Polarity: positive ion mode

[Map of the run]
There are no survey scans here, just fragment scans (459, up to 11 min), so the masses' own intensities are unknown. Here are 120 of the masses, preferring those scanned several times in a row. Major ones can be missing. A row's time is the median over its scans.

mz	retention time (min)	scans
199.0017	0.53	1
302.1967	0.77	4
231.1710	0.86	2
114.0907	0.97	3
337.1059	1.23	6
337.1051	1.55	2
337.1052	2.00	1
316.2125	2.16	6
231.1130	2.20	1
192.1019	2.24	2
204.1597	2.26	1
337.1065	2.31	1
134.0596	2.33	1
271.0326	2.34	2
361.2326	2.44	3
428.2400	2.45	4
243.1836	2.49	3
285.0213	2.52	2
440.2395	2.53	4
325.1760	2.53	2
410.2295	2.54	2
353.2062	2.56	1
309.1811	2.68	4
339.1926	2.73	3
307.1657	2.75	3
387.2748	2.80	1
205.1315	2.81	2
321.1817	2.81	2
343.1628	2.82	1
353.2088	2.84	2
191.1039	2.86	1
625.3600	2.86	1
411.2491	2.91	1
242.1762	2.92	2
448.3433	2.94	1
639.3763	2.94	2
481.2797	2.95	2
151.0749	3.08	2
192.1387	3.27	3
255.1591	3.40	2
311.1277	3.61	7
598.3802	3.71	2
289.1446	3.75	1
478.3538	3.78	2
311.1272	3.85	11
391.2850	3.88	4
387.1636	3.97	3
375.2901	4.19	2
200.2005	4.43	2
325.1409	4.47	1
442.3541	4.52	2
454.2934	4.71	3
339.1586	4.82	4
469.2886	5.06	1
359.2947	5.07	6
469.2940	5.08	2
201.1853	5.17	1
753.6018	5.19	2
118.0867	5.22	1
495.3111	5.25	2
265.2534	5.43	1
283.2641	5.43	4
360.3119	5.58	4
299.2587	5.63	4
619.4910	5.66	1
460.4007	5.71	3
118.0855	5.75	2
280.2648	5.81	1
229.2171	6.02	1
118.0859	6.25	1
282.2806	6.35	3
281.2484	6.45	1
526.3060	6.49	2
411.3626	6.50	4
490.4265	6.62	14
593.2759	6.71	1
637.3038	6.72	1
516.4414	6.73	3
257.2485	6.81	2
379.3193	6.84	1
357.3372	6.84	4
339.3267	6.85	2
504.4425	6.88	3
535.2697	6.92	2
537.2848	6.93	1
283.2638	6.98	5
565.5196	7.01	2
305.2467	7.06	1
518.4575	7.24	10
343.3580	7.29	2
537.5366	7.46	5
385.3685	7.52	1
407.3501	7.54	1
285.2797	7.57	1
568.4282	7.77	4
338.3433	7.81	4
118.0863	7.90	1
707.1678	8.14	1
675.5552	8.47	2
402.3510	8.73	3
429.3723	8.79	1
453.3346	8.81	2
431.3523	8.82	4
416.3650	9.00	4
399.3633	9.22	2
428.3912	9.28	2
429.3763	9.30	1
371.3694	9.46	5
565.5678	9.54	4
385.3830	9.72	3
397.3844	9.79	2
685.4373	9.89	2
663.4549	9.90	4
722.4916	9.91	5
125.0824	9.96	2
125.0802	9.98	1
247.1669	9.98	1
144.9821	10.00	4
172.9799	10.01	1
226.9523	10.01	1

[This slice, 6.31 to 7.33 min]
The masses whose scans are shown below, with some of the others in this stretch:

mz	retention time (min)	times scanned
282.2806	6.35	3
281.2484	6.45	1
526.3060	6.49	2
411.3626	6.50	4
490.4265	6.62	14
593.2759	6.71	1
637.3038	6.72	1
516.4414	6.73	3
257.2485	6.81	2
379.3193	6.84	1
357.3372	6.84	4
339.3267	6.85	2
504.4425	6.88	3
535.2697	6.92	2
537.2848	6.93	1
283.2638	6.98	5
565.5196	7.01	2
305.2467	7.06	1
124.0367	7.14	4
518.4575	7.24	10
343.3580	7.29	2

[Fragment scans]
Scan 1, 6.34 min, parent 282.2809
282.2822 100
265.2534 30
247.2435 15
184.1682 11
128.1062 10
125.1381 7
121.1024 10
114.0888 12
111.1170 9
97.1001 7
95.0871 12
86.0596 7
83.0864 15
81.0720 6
Neutral losses: NH3 to 265.2534, H2O + NH3 to 247.2435. By mass alone: 111.1170 C8H15+, 83.0864 C6H11+.

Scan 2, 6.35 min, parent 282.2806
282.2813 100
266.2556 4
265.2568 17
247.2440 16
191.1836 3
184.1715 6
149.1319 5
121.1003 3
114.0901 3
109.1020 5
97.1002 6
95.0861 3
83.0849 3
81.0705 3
Neutral losses: H2O + NH3 to 247.2440. By mass alone: 109.1020 C8H13+, 95.0861 C7H11+, 81.0705 C6H9+.

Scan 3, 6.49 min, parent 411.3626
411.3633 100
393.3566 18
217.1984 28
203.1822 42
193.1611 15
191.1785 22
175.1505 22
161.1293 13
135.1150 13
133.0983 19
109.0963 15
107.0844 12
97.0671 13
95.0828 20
Ion formula C29H47O+; adduct and structure open. Some main peaks are unassigned, so the spectrum may be mixed.

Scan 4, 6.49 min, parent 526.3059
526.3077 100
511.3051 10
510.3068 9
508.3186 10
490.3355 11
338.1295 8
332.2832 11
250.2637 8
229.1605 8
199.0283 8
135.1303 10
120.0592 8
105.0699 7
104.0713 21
By mass alone: 105.0699 C8H9+, 104.0713 C4H10NO2+.

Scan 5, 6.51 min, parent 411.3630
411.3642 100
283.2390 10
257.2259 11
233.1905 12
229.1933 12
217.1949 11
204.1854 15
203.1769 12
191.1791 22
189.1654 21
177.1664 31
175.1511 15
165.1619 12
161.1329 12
Ion formula C29H47O+; adduct and structure open. A better scan would help confirm this.

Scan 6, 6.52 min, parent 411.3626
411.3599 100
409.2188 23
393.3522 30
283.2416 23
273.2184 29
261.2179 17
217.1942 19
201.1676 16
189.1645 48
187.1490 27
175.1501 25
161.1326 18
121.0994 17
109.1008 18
Ion formula C29H47O+; adduct and structure open.

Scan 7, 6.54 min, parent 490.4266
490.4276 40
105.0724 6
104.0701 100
By mass alone: 104.0701 C4H10NO2+. Formula candidates: C31H56NO3+ 0.61.

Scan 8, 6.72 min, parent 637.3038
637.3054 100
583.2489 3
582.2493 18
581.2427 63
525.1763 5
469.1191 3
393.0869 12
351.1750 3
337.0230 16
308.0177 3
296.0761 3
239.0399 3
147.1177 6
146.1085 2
Best ion formula, uncertain: C23H46N6NaO13+. A better scan would help confirm this.

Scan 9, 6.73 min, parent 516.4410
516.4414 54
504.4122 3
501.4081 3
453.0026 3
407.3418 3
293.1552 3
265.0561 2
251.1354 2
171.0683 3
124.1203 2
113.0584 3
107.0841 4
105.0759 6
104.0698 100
Best ion formula, uncertain: C33H58NO3+. Confidence 0.63.
Peak assignments: 516.4414 = precursor; 104.0698 = C4H10NO2+

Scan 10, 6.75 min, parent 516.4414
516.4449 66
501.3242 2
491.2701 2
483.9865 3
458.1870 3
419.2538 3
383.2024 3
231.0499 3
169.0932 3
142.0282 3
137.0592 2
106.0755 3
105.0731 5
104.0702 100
By mass alone: 104.0702 C4H10NO2+. Formula candidates: C33H58NO3+ 0.32.

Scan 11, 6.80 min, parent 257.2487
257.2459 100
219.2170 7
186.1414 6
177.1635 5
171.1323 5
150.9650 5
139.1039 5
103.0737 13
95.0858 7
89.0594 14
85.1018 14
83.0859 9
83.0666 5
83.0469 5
Likely formula C16H32O2 ([M+H]+, ion C16H33O2+).

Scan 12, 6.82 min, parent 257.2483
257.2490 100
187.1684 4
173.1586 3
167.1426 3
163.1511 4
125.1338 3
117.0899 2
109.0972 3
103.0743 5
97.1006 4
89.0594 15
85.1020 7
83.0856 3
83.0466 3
Ion formula C16H33O2+; adduct and structure open. Confidence 0.99.
Peak assignments: 257.2490 = precursor; 187.1684 = C11H23O2+ (C5H10 lost); 117.0899 = C6H13O2+ (C10H20 lost); 103.0743 = C5H11O2+ (C11H22 lost); 97.1006 = C7H13+ (C9H20O2 lost); 85.1020 = C6H13+ (C10H20O2 lost); 83.0856 = C6H11+ (C10H22O2 lost)
Candidates for C16H32O2 [M+H]+, with the chance of each: 0.10 Methyl pentadecanoate, CCCCCCCCCCCCCCC(=O)OC; 0.90 not listed

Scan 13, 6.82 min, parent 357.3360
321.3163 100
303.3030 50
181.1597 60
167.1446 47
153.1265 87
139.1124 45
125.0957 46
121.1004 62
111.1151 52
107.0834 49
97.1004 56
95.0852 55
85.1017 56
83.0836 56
Ion formula C22H45O3+; adduct and structure open. Another ion of the same compound would help confirm this. Confidence 0.97.
Peak assignments: 321.3163 = C22H41O+ (2 H2O lost); 303.3030 = C22H39+ (3 H2O lost); 181.1597 = C12H21O+; 153.1265 = C10H17O+; 139.1124 = C9H15O+; 125.0957 = C8H13O+; 121.1004 = C9H13+; 97.1004 = C7H13+; 95.0852 = C7H11+; 85.1017 = C6H13+

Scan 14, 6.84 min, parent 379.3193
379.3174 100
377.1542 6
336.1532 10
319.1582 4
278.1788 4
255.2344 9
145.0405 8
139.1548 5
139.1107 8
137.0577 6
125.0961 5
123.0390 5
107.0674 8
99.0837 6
Ion formula C22H44NaO3+; adduct and structure open. Another ion of the same compound would help confirm this.

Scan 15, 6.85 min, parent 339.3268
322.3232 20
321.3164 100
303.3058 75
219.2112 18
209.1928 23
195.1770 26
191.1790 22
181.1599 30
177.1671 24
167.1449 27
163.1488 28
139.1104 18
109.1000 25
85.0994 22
Probably FA 22:1, C22H42O2, as [M+H]+. Confidence 0.73.
Peak assignments: 321.3164 = C22H41O+ (H2O lost); 303.3058 = C22H39+ (2 H2O lost); 163.1488 = C12H19+; 109.1000 = C8H13+

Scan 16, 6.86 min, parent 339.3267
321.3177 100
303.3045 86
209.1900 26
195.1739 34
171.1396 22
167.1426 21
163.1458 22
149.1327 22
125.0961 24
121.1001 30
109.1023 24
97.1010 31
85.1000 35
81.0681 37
Ion formula C22H43O2+; adduct and structure open. Confidence 1.00. Class: Fatty Acyls.
Peak assignments: 303.3045 = C22H39+ (2 H2O lost); 209.1900 = C14H25O+ (C8H18O lost); 195.1739 = C13H23O+ (C9H20O lost); 167.1426 = C11H19O+ (C11H24O lost); 149.1327 = C11H17+; 125.0961 = C8H13O+; 121.1001 = C9H13+; 97.1010 = C7H13+; 85.1000 = C6H13+

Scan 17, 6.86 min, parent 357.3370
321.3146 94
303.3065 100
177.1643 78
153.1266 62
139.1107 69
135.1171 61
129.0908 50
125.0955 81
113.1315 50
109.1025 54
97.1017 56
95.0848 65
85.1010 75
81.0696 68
Likely formula C22H44O3 ([M+H]+, ion C22H45O3+). Confidence 0.91.
Peak assignments: 321.3146 = C22H41O+ (2 H2O lost); 177.1643 = C13H21+; 153.1266 = C10H17O+; 139.1107 = C9H15O+; 135.1171 = C10H15+; 129.0908 = C7H13O2+; 125.0955 = C8H13O+; 113.1315 = C8H17+; 97.1017 = C7H13+; 95.0848 = C7H11+; 85.1010 = C6H13+; 81.0696 = C6H9+

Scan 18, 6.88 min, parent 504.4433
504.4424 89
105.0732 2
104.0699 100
By mass alone: 104.0699 C4H10NO2+. Formula candidates: C32H58NO3+ 0.44.

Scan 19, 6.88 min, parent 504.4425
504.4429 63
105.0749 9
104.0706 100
By mass alone: 104.0706 C4H10NO2+. Formula candidates: C32H58NO3+ 0.62.

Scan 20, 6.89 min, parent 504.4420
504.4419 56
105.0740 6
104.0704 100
By mass alone: 104.0704 C4H10NO2+. Formula candidates: C32H58NO3+ 0.40; C29H62NO3S+ 0.10.

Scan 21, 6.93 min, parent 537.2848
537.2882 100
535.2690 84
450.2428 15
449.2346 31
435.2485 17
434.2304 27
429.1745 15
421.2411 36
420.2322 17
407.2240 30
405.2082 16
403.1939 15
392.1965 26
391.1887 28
Likely formula C33H36N4O3 ([M+H]+, ion C33H37N4O3+). Confidence 0.87. Class: Tetrapyrroles and derivatives. A better scan would help confirm this.
Peak assignments: 537.2882 = precursor; 450.2428 = C31H32NO2+ (C2H5N3O lost); 449.2346 = C29H29N4O+ (C4H8O2 lost); 435.2485 = C26H33N3O3+•; 434.2304 = C25H30N4O3+•; 429.1745 = C30H23NO2+•; 421.2411 = C28H29N4+ (C5H8O3 lost); 420.2322 = C30H30NO+ (C3H7N3O2 lost); 407.2240 = C27H27N4+ (C6H10O3 lost); 405.2082 = C27H25N4+ (C6H12O3 lost); 403.1939 = C27H23N4+ (C6H14O3 lost); 392.1965 = C23H26N3O3+ (C10H11N lost)

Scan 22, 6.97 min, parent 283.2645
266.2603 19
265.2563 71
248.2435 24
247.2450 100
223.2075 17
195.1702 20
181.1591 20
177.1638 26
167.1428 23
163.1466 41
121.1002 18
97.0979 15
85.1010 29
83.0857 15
Ion formula C18H35O2+; adduct and structure open.

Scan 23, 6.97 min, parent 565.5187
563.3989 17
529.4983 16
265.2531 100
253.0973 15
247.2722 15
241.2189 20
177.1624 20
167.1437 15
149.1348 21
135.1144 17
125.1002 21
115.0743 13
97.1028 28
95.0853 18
Best ion formula, uncertain: C36H69O4+.

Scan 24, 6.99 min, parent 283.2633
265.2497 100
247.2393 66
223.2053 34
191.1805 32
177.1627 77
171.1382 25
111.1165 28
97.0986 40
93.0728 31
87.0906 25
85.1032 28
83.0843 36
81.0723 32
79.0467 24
Ion formula C18H35O2+; adduct and structure open. Some main peaks are unassigned, so the spectrum may be mixed.

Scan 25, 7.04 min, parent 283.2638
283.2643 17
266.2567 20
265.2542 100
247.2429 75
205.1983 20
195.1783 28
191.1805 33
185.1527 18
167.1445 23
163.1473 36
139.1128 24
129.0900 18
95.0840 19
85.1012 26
Ion formula C18H35O2+; adduct and structure open. A better scan would help confirm this.

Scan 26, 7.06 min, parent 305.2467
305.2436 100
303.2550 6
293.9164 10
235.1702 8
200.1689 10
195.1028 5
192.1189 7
Best ion formula, uncertain: C18H34NaO2+. Another ion of the same compound would help confirm this.

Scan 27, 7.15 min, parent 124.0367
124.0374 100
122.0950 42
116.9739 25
Best ion formula, uncertain: C4H7NNaO2+. A better scan would help confirm this.

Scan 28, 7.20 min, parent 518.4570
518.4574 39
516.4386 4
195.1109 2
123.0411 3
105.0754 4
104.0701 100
By mass alone: 104.0701 C4H10NO2+. Formula candidates: C33H60NO3+ 0.69. Top candidate: [M+H]+ of C33H59NO3.

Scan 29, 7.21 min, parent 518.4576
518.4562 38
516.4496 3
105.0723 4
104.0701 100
By mass alone: 104.0701 C4H10NO2+. Formula candidates: C33H60NO3+ 0.68. Top candidate: [M+H]+ of C33H59NO3.

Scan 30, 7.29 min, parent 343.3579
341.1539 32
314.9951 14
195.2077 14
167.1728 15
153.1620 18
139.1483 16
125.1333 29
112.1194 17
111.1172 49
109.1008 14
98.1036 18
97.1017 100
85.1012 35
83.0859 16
Best ion formula, uncertain: C22H47O2+. Confidence 0.53.
Peak assignments: 139.1483 = C10H19+; 125.1333 = C9H17+; 111.1172 = C8H15+; 109.1008 = C8H13+; 97.1017 = C7H13+; 85.1012 = C6H13+; 83.0859 = C6H11+
Candidates for C22H46O2 [M+H]+, with the chance of each: 0.06 docosane-1,13-diol, CCCCCCCCCC(O)CCCCCCCCCCCCO; 0.04 1,22-Docosanediol, OCCCCCCCCCCCCCCCCCCCCCCO; 0.04 docosane-7,16-diol, CCCCCCC(O)CCCCCCCCC(O)CCCCCC; 0.04 1,2-docosanediol, CCCCCCCCCCCCCCCCCCCCC(O)CO; 0.03 docosane-1,18-diol, CCCCC(O)CCCCCCCCCCCCCCCCCO; 0.79 not listed

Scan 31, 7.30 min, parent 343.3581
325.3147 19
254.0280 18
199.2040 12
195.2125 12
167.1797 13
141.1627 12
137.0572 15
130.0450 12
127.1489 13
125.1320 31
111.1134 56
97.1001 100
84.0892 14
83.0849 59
Likely formula C22H46O2 ([M+H]+, ion C22H47O2+). Confidence 0.89. Class: Fatty Acyls. A better scan would help confirm this.
Peak assignments: 199.2040 = C13H27O+ (C9H20O lost); 167.1797 = C12H23+; 141.1627 = C10H21+; 127.1489 = C9H19+; 125.1320 = C9H17+; 97.1001 = C7H13+; 83.0849 = C6H11+

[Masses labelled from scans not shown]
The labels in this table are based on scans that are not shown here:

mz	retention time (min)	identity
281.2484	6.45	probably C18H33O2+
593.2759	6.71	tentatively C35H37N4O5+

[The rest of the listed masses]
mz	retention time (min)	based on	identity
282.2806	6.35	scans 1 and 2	unknown
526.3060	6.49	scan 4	unknown
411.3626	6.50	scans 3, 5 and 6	probably C29H47O+ (the spectrum may be mixed)
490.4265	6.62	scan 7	unknown
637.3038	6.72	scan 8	tentatively C23H46N6NaO13+
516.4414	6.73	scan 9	tentatively C33H58NO3+
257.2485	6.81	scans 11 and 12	probably C16H32O2 [M+H]+
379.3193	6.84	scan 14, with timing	probably [M+Na]+ of the molecule that gives 357.3372 (C22H44O3)
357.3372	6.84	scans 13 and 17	probably C22H44O3 [M+H]+
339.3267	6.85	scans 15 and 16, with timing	likely FA 22:1, C22H42O2 [M+H]+, though it may just be [M+H-H2O]+ of the molecule that gives 357.3372 (C22H44O3)
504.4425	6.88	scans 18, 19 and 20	unknown
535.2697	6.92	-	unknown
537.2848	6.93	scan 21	probably C33H36N4O3 [M+H]+
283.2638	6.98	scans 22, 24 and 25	probably C18H35O2+
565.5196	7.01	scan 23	tentatively C36H69O4+
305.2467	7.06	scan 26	tentatively C18H34NaO2+
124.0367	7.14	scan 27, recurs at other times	tentatively C4H7NNaO2+ (perhaps background, or a peak's tail)
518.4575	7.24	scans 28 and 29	unknown
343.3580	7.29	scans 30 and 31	probably C22H46O2 [M+H]+

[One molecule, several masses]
- At 6.84 min, 2 masses probably come from one molecule, C22H44O3: 357.3372 [M+H]+ and 379.3193 [M+Na]+.